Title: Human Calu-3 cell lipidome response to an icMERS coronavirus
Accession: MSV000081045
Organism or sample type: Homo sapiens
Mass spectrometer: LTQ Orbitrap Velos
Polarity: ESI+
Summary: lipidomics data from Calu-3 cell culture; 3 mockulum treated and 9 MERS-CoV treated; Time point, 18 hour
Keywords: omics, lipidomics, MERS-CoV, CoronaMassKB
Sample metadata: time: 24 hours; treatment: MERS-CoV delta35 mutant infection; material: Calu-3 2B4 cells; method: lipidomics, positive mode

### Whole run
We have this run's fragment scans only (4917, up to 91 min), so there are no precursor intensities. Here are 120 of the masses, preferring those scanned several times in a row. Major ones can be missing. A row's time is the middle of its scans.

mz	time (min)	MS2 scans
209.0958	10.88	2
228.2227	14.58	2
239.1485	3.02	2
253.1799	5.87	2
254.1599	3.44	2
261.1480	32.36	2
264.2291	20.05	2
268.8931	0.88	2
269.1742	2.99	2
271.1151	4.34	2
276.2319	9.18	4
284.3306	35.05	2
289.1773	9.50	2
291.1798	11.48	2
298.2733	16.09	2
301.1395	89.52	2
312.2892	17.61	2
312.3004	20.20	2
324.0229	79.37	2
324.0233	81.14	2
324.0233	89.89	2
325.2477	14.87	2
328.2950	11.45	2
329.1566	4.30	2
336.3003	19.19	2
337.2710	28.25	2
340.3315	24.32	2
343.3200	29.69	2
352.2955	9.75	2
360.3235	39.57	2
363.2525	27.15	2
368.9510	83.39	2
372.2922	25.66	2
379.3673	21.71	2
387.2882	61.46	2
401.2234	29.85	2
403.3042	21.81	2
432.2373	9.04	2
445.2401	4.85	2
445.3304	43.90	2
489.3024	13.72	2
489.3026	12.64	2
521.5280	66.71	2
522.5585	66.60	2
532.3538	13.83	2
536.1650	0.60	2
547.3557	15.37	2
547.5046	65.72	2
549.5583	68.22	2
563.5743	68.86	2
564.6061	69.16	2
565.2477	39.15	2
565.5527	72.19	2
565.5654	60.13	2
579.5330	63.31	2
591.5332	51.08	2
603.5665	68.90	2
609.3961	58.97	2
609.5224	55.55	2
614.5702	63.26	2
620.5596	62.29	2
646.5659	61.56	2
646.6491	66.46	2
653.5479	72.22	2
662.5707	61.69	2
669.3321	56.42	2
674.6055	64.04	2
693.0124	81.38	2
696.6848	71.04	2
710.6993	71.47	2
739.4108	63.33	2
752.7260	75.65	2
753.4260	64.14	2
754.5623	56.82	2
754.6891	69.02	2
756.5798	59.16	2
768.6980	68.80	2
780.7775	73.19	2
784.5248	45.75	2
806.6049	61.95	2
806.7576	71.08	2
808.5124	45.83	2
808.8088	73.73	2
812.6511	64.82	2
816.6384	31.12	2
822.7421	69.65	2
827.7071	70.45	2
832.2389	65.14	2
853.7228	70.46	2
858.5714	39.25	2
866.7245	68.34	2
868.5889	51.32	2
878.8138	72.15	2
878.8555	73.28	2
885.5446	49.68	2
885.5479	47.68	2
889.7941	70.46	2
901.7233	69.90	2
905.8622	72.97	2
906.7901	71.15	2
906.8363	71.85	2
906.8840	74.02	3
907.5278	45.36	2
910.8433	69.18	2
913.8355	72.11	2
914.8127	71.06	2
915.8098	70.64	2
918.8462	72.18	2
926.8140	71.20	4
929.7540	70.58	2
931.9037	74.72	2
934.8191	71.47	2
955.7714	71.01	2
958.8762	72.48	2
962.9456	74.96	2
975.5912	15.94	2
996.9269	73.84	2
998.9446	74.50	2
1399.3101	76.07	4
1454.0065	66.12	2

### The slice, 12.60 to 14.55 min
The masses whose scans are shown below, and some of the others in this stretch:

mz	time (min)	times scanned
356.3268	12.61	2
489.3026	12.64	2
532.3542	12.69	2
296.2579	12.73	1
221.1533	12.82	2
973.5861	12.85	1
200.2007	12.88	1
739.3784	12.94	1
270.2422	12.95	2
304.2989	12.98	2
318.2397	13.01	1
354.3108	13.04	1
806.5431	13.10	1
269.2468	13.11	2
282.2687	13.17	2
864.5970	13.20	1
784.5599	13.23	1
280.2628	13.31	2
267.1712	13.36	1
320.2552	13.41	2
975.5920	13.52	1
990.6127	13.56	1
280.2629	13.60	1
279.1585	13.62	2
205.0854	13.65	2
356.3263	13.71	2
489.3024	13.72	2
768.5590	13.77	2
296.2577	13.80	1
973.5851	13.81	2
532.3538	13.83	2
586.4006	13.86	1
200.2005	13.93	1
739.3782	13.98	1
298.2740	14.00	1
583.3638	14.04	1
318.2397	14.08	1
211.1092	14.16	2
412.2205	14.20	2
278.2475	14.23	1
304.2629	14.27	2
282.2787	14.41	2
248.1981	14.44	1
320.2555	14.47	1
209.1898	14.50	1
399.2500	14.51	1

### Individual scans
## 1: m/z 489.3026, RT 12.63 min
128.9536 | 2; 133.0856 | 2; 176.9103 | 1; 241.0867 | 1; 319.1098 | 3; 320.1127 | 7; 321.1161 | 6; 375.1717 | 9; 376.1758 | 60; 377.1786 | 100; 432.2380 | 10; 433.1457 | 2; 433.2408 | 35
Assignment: Ion formula probably C29H44O4P+. The selected precursor is its M+2 isotope peak.

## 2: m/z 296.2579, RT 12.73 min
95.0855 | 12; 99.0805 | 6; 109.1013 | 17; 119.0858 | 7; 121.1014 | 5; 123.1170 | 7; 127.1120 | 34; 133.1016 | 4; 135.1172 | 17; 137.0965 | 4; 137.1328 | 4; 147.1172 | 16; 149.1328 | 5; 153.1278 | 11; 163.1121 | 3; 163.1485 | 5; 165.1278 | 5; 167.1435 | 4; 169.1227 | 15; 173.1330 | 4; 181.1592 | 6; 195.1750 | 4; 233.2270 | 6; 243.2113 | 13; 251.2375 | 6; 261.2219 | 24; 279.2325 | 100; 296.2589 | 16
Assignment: The ion is C18H34NO2+. (p = 1.00).
Annotated peaks:
- 95.0855 C7H11+
- 99.0805 C6H11O+
- 109.1013 C8H13+
- 119.0858 C9H11+
- 121.1014 C9H13+
- 123.1170 C9H15+
- 127.1120 C8H15O+
- 135.1172 C10H15+
- 137.0965 C9H13O+
- 137.1328 C10H17+
- 147.1172 C11H15+
- 149.1328 C11H17+
- 153.1278 C10H17O+
- 163.1485 C12H19+
- 165.1278 C11H17O+
- 169.1227 C10H17O2+
- 181.1592 C12H21O+
- 233.2270 C17H29+
- 243.2113 C18H27+
- 251.2375 C17H31O+
- 261.2219 C18H29O+
- 279.2325 C18H31O2+
- 296.2589 precursor

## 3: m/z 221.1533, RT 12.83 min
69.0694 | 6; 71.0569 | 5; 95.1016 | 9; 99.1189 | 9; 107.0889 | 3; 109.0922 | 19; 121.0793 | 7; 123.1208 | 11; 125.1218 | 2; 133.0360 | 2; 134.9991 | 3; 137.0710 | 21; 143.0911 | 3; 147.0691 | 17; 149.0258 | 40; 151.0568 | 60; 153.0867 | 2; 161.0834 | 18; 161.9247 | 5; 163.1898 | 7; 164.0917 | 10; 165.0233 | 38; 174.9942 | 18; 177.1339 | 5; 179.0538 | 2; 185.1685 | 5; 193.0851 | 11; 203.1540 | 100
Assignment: The ion is C14H21O2+. This scan alone may not settle the call. Much of the strong signal is not assigned to this ion.

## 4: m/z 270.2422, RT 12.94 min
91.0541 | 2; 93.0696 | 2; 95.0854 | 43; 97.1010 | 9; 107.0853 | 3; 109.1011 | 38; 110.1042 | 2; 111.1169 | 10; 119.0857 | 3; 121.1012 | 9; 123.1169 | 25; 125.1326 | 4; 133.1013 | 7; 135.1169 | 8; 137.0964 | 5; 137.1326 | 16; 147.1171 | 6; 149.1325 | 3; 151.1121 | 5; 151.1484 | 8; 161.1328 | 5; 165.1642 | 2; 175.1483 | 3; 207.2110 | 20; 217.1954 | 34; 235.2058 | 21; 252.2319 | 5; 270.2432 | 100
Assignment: The ion is C16H32NO2+. (p = 0.99).
Annotated peaks:
- 91.0541 C7H7+
- 93.0696 C7H9+
- 95.0854 C7H11+
- 97.1010 C7H13+
- 107.0853 C8H11+
- 109.1011 C8H13+
- 111.1169 C8H15+
- 119.0857 C9H11+
- 121.1012 C9H13+
- 123.1169 C9H15+
- 125.1326 C9H17+
- 133.1013 C10H13+
- 135.1169 C10H15+
- 137.0964 C9H13O+
- 137.1326 C10H17+
- 147.1171 C11H15+
- 151.1484 C11H19+
- 165.1642 C12H21+
- 175.1483 C13H19+
- 207.2110 C15H27+
- 217.1954 C16H25+
- 235.2058 C16H27O+
- 252.2319 C16H30NO+
- 270.2432 precursor

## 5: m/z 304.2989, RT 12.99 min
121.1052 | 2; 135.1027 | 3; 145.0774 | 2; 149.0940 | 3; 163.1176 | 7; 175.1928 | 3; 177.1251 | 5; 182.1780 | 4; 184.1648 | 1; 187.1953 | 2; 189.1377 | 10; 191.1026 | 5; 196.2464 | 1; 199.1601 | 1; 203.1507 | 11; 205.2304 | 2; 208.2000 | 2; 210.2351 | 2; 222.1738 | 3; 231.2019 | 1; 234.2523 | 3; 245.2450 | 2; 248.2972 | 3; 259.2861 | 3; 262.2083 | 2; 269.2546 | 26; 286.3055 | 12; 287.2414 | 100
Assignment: Ion formula probably C21H38N+. Much of the strong signal is not assigned to this ion.

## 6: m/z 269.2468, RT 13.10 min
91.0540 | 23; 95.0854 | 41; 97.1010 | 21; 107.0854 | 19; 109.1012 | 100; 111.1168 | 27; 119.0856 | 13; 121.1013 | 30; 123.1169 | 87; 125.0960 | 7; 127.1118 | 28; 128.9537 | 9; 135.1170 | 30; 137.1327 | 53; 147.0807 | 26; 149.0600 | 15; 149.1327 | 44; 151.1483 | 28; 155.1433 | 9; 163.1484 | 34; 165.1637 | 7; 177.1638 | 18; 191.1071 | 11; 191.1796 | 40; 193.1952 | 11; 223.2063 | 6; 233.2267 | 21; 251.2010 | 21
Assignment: C17H33O2+; most likely C17H32O2 as [M+H]+. No structure assigned. (p = 0.85).
Annotated peaks:
- 91.0540 C7H7+
- 95.0854 C7H11+
- 97.1010 C7H13+
- 107.0854 C8H11+
- 109.1012 C8H13+
- 111.1168 C8H15+
- 119.0856 C9H11+
- 121.1013 C9H13+
- 123.1169 C9H15+
- 125.0960 C8H13O+
- 127.1118 C8H15O+
- 135.1170 C10H15+
- 137.1327 C10H17+
- 151.1483 C11H19+
- 155.1433 C10H19O+
- 165.1637 C12H21+
- 191.1796 C14H23+
- 193.1952 C14H25+
- 223.2063 C15H27O+
- 233.2267 C17H29+

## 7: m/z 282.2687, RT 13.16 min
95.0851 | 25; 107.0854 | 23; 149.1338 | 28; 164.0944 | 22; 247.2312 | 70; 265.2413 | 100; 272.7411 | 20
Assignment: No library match. No confident formula.

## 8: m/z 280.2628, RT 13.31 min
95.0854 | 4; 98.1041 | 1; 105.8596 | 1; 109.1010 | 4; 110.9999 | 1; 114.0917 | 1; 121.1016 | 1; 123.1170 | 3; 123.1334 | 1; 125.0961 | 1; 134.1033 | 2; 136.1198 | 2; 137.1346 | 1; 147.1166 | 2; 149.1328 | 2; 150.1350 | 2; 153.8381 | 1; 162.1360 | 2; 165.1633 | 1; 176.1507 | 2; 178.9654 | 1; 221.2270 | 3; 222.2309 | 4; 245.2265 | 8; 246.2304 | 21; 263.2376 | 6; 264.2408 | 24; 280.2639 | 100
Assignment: Ion formula probably C18H34NO+.

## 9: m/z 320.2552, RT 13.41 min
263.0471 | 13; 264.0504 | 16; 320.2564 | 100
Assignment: Ion formula probably C18H35NNaO2+. This ion alone may not settle the call.

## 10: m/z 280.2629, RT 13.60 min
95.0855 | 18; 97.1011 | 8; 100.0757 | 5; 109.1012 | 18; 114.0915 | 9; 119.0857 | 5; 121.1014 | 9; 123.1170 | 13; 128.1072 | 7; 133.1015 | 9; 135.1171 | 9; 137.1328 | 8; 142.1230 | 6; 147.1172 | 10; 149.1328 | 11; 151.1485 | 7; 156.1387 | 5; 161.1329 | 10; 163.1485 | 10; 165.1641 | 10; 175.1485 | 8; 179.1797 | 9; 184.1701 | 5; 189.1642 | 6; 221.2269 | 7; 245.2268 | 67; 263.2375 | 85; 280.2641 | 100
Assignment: C18H34NO+; most likely C18H33NO as [M+H]+. No structure assigned. (p = 0.88). Class: Fatty Acyls.
Annotated peaks:
- 95.0855 C7H11+
- 97.1011 C7H13+
- 100.0757 C5H10NO+
- 109.1012 C8H13+
- 114.0915 C6H12NO+
- 119.0857 C9H11+
- 121.1014 C9H13+
- 123.1170 C9H15+
- 128.1072 C7H14NO+
- 133.1015 C10H13+
- 135.1171 C10H15+
- 137.1328 C10H17+
- 142.1230 C8H16NO+
- 147.1172 C11H15+
- 149.1328 C11H17+
- 151.1485 C11H19+
- 156.1387 C9H18NO+
- 163.1485 C12H19+
- 165.1641 C12H21+
- 179.1797 C13H23+
- 184.1701 C11H22NO+
- 221.2269 C16H29+
- 245.2268 C18H29+
- 263.2375 C18H31O+
- 280.2641 precursor

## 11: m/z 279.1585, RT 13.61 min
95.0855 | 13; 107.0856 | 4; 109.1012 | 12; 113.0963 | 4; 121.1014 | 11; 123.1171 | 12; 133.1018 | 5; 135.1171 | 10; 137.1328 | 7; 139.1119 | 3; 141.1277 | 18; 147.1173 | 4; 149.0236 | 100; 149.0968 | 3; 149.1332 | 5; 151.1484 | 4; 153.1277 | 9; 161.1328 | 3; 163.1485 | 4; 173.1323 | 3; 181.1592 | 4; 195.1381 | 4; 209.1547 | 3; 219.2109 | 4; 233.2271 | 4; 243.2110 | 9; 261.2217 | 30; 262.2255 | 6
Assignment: C16H23O4+; most likely C16H22O4 as [M+H]+. No structure assigned. (p = 0.95). Class: Benzene and substituted derivatives.
Annotated peaks:
- 95.0855 C7H11+
- 109.1012 C8H13+
- 113.0963 C7H13O+
- 121.1014 C9H13+
- 123.1171 C9H15+
- 133.1018 C10H13+
- 135.1171 C10H15+
- 137.1328 C10H17+
- 141.1277 C9H17O+
- 149.0236 C8H5O3+
- 149.1332 C11H17+
- 153.1277 C10H17O+
- 163.1485 C12H19+
- 181.1592 C12H21O+

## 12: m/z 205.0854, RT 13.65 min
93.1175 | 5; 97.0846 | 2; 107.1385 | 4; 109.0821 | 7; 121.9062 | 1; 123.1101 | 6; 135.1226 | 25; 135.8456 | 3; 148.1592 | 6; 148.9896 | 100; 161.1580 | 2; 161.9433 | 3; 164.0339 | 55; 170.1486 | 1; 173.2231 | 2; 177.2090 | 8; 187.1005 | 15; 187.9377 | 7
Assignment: Ion formula probably C12H13O3+. This scan alone may not settle the call. Much of the strong signal is not assigned to this ion.

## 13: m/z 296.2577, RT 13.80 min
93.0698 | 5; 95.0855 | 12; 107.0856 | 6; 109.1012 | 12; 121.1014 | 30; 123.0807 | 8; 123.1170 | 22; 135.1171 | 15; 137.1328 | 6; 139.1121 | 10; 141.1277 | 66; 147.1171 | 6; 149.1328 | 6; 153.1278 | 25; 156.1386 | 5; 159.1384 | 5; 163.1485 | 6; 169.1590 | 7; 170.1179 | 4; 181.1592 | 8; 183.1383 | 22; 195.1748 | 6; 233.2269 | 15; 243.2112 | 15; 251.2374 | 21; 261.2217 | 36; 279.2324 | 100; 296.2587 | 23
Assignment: The ion is C18H34NO2+. (p = 1.00).
Annotated peaks:
- 93.0698 C7H9+
- 95.0855 C7H11+
- 107.0856 C8H11+
- 109.1012 C8H13+
- 121.1014 C9H13+
- 123.0807 C8H11O+
- 123.1170 C9H15+
- 135.1171 C10H15+
- 137.1328 C10H17+
- 139.1121 C9H15O+
- 141.1277 C9H17O+
- 147.1171 C11H15+
- 149.1328 C11H17+
- 153.1278 C10H17O+
- 156.1386 C9H18NO+
- 159.1384 C9H19O2+
- 163.1485 C12H19+
- 169.1590 C11H21O+
- 170.1179 C9H16NO2+
- 181.1592 C12H21O+
- 183.1383 C11H19O2+
- 195.1748 C13H23O+
- 233.2269 C17H29+
- 243.2112 C18H27+
- 251.2374 C17H31O+
- 261.2217 C18H29O+
- 279.2324 C18H31O2+
- 296.2587 precursor

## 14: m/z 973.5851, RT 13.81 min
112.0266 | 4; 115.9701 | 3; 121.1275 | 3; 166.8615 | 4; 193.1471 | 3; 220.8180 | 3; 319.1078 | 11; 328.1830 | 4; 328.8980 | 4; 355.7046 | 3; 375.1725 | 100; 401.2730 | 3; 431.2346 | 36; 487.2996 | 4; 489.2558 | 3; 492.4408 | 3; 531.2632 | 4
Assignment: Ion formula probably C58H87O8P2+. (p = 0.83).
Annotated peaks:
- 319.1078 C10H25O7P2+
- 375.1725 C21H28O4P+

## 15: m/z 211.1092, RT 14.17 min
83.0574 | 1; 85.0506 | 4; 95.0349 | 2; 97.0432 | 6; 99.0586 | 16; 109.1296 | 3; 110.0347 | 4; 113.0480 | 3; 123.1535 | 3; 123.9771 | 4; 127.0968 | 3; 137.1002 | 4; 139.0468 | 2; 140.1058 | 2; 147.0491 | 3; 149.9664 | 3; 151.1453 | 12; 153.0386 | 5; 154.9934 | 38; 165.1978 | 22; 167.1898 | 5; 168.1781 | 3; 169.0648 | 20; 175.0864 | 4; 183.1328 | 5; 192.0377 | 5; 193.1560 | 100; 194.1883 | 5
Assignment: Ion formula probably C8H20O4P+. This scan alone may not settle the call. Much of the strong signal is not assigned to this ion.

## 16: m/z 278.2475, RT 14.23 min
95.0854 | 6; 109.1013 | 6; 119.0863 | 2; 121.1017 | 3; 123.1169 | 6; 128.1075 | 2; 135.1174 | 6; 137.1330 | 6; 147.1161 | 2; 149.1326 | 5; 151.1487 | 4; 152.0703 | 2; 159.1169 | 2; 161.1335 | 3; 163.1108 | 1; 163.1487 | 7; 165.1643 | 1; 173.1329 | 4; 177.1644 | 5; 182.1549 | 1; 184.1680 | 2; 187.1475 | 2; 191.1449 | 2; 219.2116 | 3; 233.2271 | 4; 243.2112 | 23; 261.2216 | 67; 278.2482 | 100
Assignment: The ion is C18H32NO+. (p = 0.99).
Annotated peaks:
- 95.0854 C7H11+
- 109.1013 C8H13+
- 121.1017 C9H13+
- 123.1169 C9H15+
- 135.1174 C10H15+
- 137.1330 C10H17+
- 149.1326 C11H17+
- 151.1487 C11H19+
- 161.1335 C12H17+
- 163.1487 C12H19+
- 177.1644 C13H21+
- 219.2116 C16H27+
- 233.2271 C17H29+
- 243.2112 C18H27+
- 261.2216 C18H29O+
- 278.2482 precursor

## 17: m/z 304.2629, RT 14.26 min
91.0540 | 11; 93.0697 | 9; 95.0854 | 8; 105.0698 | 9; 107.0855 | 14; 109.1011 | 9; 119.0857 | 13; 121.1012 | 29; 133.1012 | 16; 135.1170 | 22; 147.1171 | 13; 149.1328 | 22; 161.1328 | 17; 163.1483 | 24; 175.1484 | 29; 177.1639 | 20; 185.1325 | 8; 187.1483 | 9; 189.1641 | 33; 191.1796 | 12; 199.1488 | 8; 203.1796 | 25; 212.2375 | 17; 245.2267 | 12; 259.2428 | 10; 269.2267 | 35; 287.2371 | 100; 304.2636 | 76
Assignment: C20H34NO+; most likely C20H33NO as [M+H]+. No structure assigned. (p = 0.96). Class: Fatty Acyls.
Annotated peaks:
- 91.0540 C7H7+
- 93.0697 C7H9+
- 95.0854 C7H11+
- 105.0698 C8H9+
- 107.0855 C8H11+
- 109.1011 C8H13+
- 119.0857 C9H11+
- 121.1012 C9H13+
- 133.1012 C10H13+
- 135.1170 C10H15+
- 147.1171 C11H15+
- 149.1328 C11H17+
- 161.1328 C12H17+
- 163.1483 C12H19+
- 175.1484 C13H19+
- 177.1639 C13H21+
- 187.1483 C14H19+
- 189.1641 C14H21+
- 191.1796 C14H23+
- 203.1796 C15H23+
- 212.2375 C14H30N+
- 245.2267 C18H29+
- 259.2428 C19H31+
- 269.2267 C20H29+
- 287.2371 C20H31O+
- 304.2636 precursor

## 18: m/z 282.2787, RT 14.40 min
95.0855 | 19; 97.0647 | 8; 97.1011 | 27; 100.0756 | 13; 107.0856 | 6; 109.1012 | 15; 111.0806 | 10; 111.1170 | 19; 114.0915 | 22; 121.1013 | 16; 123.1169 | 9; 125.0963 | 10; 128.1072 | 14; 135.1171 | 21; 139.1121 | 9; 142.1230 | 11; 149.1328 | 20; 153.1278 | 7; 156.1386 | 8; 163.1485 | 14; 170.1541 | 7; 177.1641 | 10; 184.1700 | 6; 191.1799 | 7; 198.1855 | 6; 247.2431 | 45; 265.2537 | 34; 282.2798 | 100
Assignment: FA 18:1 amide, C18H35NO, [M+H]+ (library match). Compound class: fatty acid amide.
Annotated peaks:
- 95.0855 C7H11+
- 97.0647 C6H9O+
- 97.1011 C7H13+
- 100.0756 C5H10NO+
- 107.0856 C8H11+
- 109.1012 C8H13+
- 111.0806 C7H11O+
- 111.1170 C8H15+
- 114.0915 C6H12NO+
- 121.1013 C9H13+
- 123.1169 C9H15+
- 125.0963 C8H13O+
- 128.1072 C7H14NO+
- 135.1171 C10H15+
- 139.1121 C9H15O+
- 142.1230 C8H16NO+
- 149.1328 C11H17+
- 153.1278 C10H17O+
- 156.1386 C9H18NO+
- 170.1541 C10H20NO+
- 184.1700 C11H22NO+
- 198.1855 C12H24NO+
- 247.2431 C18H31+
- 265.2537 C18H33O+
- 282.2798 precursor

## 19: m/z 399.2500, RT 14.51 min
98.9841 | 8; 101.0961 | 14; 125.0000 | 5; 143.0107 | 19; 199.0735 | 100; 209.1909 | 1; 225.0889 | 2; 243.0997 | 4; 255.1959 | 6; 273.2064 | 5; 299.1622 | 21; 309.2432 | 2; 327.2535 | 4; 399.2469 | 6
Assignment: [M+H]+ of C18H39O7P. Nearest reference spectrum Tri(butoxyethyl)phosphate, CCCCOCCOP(=O)(OCCOCCCC)OCCOCCCC; the fit is partial, so an isomer is as likely. Belongs to Organic phosphoric acids and derivatives.
Annotated peaks:
- 98.9841 H4O4P+
- 101.0961 C6H13O+
- 125.0000 C2H6O4P+
- 143.0107 C2H8O5P+
- 199.0735 C6H16O5P+
- 225.0889 C8H18O5P+
- 243.0997 C8H20O6P+
- 299.1622 C12H28O6P+
- 399.2469 precursor

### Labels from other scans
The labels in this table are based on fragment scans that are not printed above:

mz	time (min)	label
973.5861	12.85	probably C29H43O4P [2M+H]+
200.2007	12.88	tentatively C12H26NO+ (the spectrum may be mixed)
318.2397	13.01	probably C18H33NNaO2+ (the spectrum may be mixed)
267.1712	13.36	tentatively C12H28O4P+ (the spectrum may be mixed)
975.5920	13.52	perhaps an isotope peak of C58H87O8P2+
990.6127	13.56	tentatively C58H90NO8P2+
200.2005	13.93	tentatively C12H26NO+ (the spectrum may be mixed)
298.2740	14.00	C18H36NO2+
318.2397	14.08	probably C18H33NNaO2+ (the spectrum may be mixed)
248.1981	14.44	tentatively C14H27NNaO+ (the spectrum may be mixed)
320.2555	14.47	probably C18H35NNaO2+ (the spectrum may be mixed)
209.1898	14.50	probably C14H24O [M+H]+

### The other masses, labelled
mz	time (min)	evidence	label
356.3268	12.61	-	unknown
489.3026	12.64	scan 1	perhaps an isotope peak of C29H44O4P+
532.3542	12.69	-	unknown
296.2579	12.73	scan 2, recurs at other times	C18H34NO2+ (perhaps background, or a peak's tail)
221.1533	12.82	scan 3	probably C14H21O2+ (the spectrum may be mixed)
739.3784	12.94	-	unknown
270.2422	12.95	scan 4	C16H32NO2+
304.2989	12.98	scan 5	tentatively C21H38N+ (the spectrum may be mixed)
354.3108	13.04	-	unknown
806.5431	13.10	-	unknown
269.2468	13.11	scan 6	probably C17H32O2 [M+H]+
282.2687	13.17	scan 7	unknown
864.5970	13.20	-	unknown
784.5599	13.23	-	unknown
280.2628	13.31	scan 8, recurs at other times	tentatively C18H34NO+ (perhaps background, or a peak's tail)
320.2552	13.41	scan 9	tentatively C18H35NNaO2+
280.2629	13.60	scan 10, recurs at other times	probably C18H33NO [M+H]+ (perhaps background, or a peak's tail)
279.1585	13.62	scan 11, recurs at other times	probably C16H22O4 [M+H]+ (perhaps background, or a peak's tail)
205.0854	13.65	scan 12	tentatively C12H13O3+ (the spectrum may be mixed)
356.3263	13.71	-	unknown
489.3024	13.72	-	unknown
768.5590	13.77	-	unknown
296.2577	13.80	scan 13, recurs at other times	C18H34NO2+ (perhaps background, or a peak's tail)
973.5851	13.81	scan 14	tentatively C58H87O8P2+
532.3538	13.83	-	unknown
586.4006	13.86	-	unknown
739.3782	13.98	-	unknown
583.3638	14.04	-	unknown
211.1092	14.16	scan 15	tentatively C8H20O4P+ (the spectrum may be mixed)
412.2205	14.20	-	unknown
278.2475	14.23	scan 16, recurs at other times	C18H32NO+ (perhaps background, or a peak's tail)
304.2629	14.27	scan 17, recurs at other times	probably C20H33NO [M+H]+ (perhaps background, or a peak's tail)
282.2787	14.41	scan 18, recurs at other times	putatively FA 18:1 amide, C18H35NO [M+H]+, usually a lab contaminant (perhaps background, or a peak's tail)
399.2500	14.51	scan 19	tentatively Tri(butoxyethyl)phosphate or an isomer, C18H39O7P [M+H]+, usually a lab contaminant